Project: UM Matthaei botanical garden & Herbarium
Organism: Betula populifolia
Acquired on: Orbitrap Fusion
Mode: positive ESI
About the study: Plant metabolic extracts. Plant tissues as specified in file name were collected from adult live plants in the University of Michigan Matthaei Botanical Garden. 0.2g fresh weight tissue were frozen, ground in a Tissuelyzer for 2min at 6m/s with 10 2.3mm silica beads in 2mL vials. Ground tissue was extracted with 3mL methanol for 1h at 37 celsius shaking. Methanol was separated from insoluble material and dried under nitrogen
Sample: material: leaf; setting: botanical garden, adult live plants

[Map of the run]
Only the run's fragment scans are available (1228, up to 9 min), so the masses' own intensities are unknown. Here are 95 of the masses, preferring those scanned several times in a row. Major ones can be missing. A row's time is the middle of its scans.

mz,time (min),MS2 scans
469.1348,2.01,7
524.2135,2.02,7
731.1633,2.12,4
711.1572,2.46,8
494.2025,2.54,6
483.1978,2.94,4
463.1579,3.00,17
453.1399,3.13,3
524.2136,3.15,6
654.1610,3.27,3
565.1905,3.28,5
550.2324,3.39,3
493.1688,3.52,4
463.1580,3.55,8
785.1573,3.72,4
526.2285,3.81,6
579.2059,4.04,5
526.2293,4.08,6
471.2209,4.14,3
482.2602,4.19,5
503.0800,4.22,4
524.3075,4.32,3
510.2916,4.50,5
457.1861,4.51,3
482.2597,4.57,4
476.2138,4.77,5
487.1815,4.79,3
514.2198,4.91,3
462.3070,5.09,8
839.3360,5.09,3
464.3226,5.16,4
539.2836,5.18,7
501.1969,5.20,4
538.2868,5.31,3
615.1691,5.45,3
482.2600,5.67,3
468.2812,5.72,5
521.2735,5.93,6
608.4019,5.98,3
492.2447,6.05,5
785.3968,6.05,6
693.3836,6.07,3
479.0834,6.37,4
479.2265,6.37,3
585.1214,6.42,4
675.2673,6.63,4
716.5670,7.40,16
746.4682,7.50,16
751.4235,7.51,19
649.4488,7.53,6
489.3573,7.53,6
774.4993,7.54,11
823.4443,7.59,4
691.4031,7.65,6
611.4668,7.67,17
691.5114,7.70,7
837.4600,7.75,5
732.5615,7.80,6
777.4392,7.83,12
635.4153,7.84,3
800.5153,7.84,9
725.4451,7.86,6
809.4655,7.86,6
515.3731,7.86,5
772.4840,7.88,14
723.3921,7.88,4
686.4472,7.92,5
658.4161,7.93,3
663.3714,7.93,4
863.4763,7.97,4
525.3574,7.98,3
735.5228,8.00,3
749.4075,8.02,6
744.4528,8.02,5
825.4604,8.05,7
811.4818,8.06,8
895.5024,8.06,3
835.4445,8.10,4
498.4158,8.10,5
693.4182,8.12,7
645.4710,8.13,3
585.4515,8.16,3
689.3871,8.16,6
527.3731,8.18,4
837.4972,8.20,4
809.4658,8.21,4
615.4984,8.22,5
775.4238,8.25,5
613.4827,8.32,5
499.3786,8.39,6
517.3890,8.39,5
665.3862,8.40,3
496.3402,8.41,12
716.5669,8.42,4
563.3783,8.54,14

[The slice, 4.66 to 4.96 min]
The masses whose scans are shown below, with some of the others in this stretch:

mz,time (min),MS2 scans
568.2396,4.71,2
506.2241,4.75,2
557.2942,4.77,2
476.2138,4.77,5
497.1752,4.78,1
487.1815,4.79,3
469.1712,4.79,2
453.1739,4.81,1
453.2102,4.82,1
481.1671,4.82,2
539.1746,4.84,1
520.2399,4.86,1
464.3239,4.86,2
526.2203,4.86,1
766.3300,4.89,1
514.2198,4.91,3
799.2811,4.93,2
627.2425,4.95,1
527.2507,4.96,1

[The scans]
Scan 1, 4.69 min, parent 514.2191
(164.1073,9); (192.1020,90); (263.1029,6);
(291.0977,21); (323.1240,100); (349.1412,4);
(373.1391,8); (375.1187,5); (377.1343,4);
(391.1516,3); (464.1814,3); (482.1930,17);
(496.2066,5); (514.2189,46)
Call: Ion formula probably C26H32N3O8+. (p = 0.51).
Fragment ions: 514.2189 precursor; 496.2066 C26H30N3O7+ loss of H2O; 482.1930 C25H28N3O7+ loss of CH4O; 375.1187 C18H19N2O7+ loss of C8H13NO; 373.1391 C19H21N2O6+ loss of C7H11NO2; 323.1240 C15H19N2O6+ loss of C11H13NO2; 291.0977 C14H15N2O5+; 263.1029 C13H15N2O4+; 192.1020 C11H14NO2+; 164.1073 C10H14NO+

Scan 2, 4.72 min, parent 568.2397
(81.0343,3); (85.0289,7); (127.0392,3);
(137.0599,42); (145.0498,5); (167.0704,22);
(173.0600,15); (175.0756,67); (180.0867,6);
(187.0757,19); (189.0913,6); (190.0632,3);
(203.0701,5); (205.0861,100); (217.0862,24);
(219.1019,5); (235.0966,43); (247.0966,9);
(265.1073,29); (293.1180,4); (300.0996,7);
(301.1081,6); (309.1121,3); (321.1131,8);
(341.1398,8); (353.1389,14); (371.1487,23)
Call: Tentatively Isoeucommin A, COc1cc(C2OCC3C(c4cc(OC)c(O)c(OC)c4)OCC23)ccc1OC1OC(CO)C(O)C(O)C1O or a related isomer (C27H34O12, [M+NH4]+). (p = 0.52).
Possible structures for C27H34O12 [M+NH4]+ (probability): Isoeucommin A, COc1cc(C2OCC3C(c4cc(OC)c(O)c(OC)c4)OCC23)ccc1OC1OC(CO)C(O)C(O)C1O: 0.26; Eucommin A, COc1cc(C2OCC3C(c4cc(OC)c(OC5OC(CO)C(O)C(O)C5O)c(OC)c4)OCC23)ccc1O: 0.11; none of these: 0.63
Fragment ions: 371.1487 C21H23O6+ loss of C6H15NO6; 341.1398 C20H21O5+; 301.1081 C17H17O5+; 265.1073 C14H17O5+; 247.0966 C14H15O4+; 235.0966 C13H15O4+; 219.1019 C13H15O3+; 217.0862 C13H13O3+; 205.0861 C12H13O3+; 203.0701 C12H11O3+; 189.0913 C12H13O2+; 187.0757 C12H11O2+; 180.0867 C6H14NO5+; 175.0756 C11H11O2+; 173.0600 C11H9O2+; 167.0704 C9H11O3+; 145.0498 C6H9O4+; 137.0599 C8H9O2+; 85.0289 C4H5O2+

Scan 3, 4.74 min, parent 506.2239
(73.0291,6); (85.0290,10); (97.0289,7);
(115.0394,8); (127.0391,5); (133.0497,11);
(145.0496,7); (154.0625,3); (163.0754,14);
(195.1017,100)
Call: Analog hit: Gaultherin | COC(=O)c1ccccc1OC1OC(COC2OCC(O)C(O)C2O)C(O)C(O)C1O | [M+NH4]+ | delta +42.0470 | +C3H6. (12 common, 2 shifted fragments) Formula C22H32O12, [M+NH4]+. The formula is firmer than the structure.
Fragment ions: 195.1017 C11H15O3+; 163.0754 C10H11O2+; 145.0496 C6H9O4+; 133.0497 C5H9O4+; 127.0391 C6H7O3+; 115.0394 C5H7O3+; 97.0289 C5H5O2+; 85.0290 C4H5O2+; 73.0291 C3H5O2+

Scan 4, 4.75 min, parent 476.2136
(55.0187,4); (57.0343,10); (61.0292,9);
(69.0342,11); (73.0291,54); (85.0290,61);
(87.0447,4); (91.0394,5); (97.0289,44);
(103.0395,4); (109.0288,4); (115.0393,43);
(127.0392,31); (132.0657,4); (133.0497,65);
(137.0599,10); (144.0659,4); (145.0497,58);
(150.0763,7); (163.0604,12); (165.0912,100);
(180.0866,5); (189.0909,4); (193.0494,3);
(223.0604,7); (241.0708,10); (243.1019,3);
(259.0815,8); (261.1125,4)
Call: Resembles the [M+NH4]+ spectrum of Phenylethyl primeveroside (OC1COC(OCC2OC(OCCc3ccccc3)C(O)C(O)C2O)C(O)C1O, m/z 434.2021); the precursor differs by +C2H2O. (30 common, 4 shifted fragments) Likely C21H30O11, observed as [M+NH4]+. The formula is firmer than the structure.
Fragment ions: 261.1125 C15H17O4+; 259.0815 C11H15O7+; 243.1019 C15H15O3+; 241.0708 C11H13O6+; 223.0604 C11H11O5+; 189.0909 C12H13O2+; 180.0866 C6H14NO5+; 165.0912 C10H13O2+; 163.0604 C6H11O5+; 150.0763 C5H12NO4+; 145.0497 C6H9O4+; 133.0497 C5H9O4+; 132.0657 C5H10NO3+; 127.0392 C6H7O3+; 115.0393 C5H7O3+; 109.0288 C6H5O2+; 103.0395 C4H7O3+; 97.0289 C5H5O2+; 91.0394 C3H7O3+; 87.0447 C4H7O2+; 85.0290 C4H5O2+; 73.0291 C3H5O2+; 69.0342 C4H5O+; 61.0292 C2H5O2+; 57.0343 C3H5O+; 55.0187 C3H3O+

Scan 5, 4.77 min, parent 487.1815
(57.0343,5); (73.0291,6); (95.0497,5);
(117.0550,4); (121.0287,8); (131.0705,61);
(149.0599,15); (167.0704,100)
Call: Ion formula probably C22H31O12+. (p = 0.51).
Fragment ions: 167.0704 C9H11O3+; 149.0599 C9H9O2+; 131.0705 C6H11O3+; 121.0287 C7H5O2+; 95.0497 C6H7O+; 73.0291 C3H5O2+; 57.0343 C3H5O+

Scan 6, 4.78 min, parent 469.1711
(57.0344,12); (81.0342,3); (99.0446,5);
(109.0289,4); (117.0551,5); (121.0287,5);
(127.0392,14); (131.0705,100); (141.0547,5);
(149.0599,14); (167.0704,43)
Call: Ion formula probably C22H29O11+. (p = 0.51).
Fragment ions: 167.0704 C9H11O3+; 149.0599 C9H9O2+; 141.0547 C7H9O3+; 131.0705 C6H11O3+; 127.0392 C6H7O3+; 121.0287 C7H5O2+; 117.0551 C5H9O3+; 109.0289 C6H5O2+; 99.0446 C5H7O2+; 57.0344 C3H5O+

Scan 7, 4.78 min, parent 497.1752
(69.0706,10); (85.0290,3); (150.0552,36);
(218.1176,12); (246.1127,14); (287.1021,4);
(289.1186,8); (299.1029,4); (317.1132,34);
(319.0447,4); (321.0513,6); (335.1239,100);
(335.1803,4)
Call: C22H29N2O11+; most likely C22H28N2O11 as [M+H]+. No structure assigned. (p = 0.72).
Fragment ions: 335.1239 C16H19N2O6+ loss of C6H10O5; 317.1132 C16H17N2O5+ loss of C6H12O6; 289.1186 C15H17N2O4+; 287.1021 C15H15N2O4+; 246.1127 C14H16NO3+; 218.1176 C13H16NO2+; 150.0552 C8H8NO2+; 69.0706 C5H9+

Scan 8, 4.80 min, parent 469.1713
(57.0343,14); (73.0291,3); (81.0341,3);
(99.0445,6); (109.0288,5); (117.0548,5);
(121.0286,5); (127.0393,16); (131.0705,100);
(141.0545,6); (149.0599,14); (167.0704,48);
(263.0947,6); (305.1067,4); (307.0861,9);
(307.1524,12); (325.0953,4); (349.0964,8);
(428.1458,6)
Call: Ion formula probably C22H29O11+. (p = 0.51).
Fragment ions: 167.0704 C9H11O3+; 149.0599 C9H9O2+; 141.0545 C7H9O3+; 131.0705 C6H11O3+; 127.0393 C6H7O3+; 121.0286 C7H5O2+; 117.0548 C5H9O3+; 109.0288 C6H5O2+; 99.0445 C5H7O2+; 57.0343 C3H5O+

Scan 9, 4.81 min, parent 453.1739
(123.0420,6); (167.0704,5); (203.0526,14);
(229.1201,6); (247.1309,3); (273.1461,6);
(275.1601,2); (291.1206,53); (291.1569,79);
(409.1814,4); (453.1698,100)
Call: Mass differences fit C6H10O5 to 291.1206. Ranked ion formulas (unconfirmed): C20H30NaO10+ 0.36.

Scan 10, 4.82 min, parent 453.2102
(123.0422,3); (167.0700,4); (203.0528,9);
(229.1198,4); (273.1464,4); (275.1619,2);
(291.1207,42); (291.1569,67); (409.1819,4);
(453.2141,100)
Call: Mass differences fit C6H10O5 to 291.1569. Ranked ion formulas (unconfirmed): C21H34NaO9+ 0.24.

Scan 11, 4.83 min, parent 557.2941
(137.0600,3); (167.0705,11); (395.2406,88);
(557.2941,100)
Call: Ion formula probably C26H46NaO11+. Another ion of the same compound would help confirm this. (p = 0.54).
Fragment ions: 557.2941 precursor; 395.2406 C20H36NaO6+ loss of C6H10O5; 167.0705 C9H11O3+

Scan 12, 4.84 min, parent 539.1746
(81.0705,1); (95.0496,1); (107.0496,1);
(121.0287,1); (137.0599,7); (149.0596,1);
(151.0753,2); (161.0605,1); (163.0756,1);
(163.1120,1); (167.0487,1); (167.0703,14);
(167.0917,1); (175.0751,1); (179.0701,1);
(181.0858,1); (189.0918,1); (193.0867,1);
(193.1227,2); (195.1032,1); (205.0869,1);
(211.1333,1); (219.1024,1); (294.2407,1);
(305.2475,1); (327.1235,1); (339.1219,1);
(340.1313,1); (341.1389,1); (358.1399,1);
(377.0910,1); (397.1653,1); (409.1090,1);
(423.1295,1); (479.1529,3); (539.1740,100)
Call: C23H32NaO13+; most likely C23H32O13 as [M+Na]+. No structure assigned. A better scan would help confirm this. (p = 0.85).
Fragment ions: 539.1740 precursor; 479.1529 C21H28NaO11+ loss of C2H4O2; 423.1295 C20H23O10+; 341.1389 C20H21O5+; 219.1024 C13H15O3+; 211.1333 C12H19O3+; 205.0869 C12H13O3+; 193.1227 C12H17O2+; 193.0867 C11H13O3+; 189.0918 C12H13O2+; 181.0858 C10H13O3+; 179.0701 C10H11O3+; 175.0751 C11H11O2+; 167.0917 C6H15O5+; 167.0703 C9H11O3+; 167.0487 C12H7O+; 163.1120 C11H15O+; 163.0756 C10H11O2+; 161.0605 C10H9O2+; 151.0753 C9H11O2+; 149.0596 C9H9O2+; 137.0599 C8H9O2+; 121.0287 C7H5O2+; 107.0496 C7H7O+; 95.0496 C6H7O+; 81.0705 C6H9+

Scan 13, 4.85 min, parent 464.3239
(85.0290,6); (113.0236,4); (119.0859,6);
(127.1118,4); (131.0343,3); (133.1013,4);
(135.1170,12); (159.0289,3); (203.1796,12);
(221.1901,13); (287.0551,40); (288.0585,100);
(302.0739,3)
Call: Ion formula probably C23H46NO8+. Some main peaks are unassigned, so the spectrum may be mixed.

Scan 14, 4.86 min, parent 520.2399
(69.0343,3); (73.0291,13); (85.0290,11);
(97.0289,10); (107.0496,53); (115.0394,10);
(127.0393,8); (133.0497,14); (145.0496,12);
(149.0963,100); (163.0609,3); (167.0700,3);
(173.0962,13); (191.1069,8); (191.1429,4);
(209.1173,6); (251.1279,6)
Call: C23H38NO12+; most likely C23H34O12 as [M+NH4]+. No structure assigned. (p = 0.79).
Fragment ions: 251.1279 C14H19O4+; 209.1173 C12H17O3+; 191.1069 C12H15O2+; 173.0962 C12H13O+; 149.0963 C10H13O+; 145.0496 C6H9O4+; 133.0497 C5H9O4+; 127.0393 C6H7O3+; 115.0394 C5H7O3+; 107.0496 C7H7O+; 97.0289 C5H5O2+; 85.0290 C4H5O2+; 73.0291 C3H5O2+

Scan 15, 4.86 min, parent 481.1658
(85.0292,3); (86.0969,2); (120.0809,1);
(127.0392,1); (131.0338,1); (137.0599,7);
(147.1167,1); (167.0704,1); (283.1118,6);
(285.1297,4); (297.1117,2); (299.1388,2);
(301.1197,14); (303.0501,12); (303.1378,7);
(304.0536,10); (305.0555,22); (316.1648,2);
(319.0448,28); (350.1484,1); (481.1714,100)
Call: Ion formula probably C21H30NaO11+. A better scan would help confirm this. (p = 0.59).
Fragment ions: 481.1714 precursor; 319.0448 C13H12NaO8+ loss of C8H18O3; 137.0599 C8H9O2+; 85.0292 C4H5O2+

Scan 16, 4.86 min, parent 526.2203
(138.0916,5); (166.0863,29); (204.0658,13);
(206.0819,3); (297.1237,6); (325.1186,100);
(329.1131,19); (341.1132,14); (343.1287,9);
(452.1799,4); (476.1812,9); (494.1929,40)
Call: C27H32N3O8+; most likely C27H31N3O8 as [M+H]+. No structure assigned. (p = 0.86). Likely class: Tetrapyrroles and derivatives.
Fragment ions: 494.1929 C26H28N3O7+ loss of CH4O; 476.1812 C26H26N3O6+; 343.1287 C18H19N2O5+ loss of C9H13NO3; 341.1132 C18H17N2O5+ loss of C9H15NO3; 329.1131 C17H17N2O5+ loss of C10H15NO3; 325.1186 C18H17N2O4+; 297.1237 C17H17N2O3+; 204.0658 C11H10NO3+; 166.0863 C9H12NO2+; 138.0916 C8H12NO+

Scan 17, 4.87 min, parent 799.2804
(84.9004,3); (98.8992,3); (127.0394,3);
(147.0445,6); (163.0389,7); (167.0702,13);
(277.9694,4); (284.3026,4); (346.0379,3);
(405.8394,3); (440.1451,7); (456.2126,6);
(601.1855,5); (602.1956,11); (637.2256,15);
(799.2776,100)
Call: C38H48NaO17+; most likely C38H48O17 as [M+Na]+. No structure assigned. (p = 0.88). Likely class: Lignan glycosides. A better scan would help confirm this.
Fragment ions: 799.2776 precursor; 637.2256 C32H38NaO12+ loss of C6H10O5; 456.2126 C24H33NaO7+•; 440.1451 C22H25NaO8+•; 167.0702 C9H11O3+; 163.0389 C9H7O3+; 147.0445 C9H7O2+; 127.0394 C6H7O3+

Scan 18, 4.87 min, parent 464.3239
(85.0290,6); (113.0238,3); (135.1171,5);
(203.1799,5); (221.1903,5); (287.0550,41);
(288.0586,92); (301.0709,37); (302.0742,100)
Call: Ion formula probably C23H46NO8+. A better scan would help confirm this. Some main peaks are unassigned, so the spectrum may be mixed.

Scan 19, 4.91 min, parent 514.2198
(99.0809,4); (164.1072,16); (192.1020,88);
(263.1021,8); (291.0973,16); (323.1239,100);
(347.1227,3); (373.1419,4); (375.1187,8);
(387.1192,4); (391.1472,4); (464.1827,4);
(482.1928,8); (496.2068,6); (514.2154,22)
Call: Ion formula probably C26H32N3O8+. (p = 0.51).
Fragment ions: 514.2154 precursor; 496.2068 C26H30N3O7+ loss of H2O; 482.1928 C25H28N3O7+ loss of CH4O; 464.1827 C25H26N3O6+; 387.1192 C19H19N2O7+ loss of C7H13NO; 375.1187 C18H19N2O7+ loss of C8H13NO; 373.1419 C19H21N2O6+ loss of C7H11NO2; 323.1239 C15H19N2O6+ loss of C11H13NO2; 291.0973 C14H15N2O5+; 263.1021 C13H15N2O4+; 192.1020 C11H14NO2+; 164.1072 C10H14NO+

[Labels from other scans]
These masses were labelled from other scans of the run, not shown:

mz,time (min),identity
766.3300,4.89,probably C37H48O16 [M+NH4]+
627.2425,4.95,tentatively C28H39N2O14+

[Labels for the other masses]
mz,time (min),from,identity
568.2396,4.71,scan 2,"tentatively Isoeucommin A or an isomer, C27H34O12 [M+NH4]+"
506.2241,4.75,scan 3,probably C22H32O12 [M+NH4]+
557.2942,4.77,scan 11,tentatively C26H46NaO11+
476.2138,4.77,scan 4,probably C21H30O11 [M+NH4]+
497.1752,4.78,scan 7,probably C22H28N2O11 [M+H]+
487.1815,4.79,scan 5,tentatively C22H31O12+
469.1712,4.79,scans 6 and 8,tentatively C22H29O11+
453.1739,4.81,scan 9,not assigned
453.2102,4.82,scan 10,not assigned
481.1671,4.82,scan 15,tentatively C21H30NaO11+
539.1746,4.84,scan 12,probably C23H32O13 [M+Na]+
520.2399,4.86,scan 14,probably C23H34O12 [M+NH4]+
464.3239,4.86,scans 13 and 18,tentatively C23H46NO8+ (the spectrum may be mixed)
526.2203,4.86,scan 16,probably C27H31N3O8 [M+H]+
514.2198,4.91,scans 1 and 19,tentatively C26H32N3O8+
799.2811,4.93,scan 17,probably C38H48O17 [M+Na]+
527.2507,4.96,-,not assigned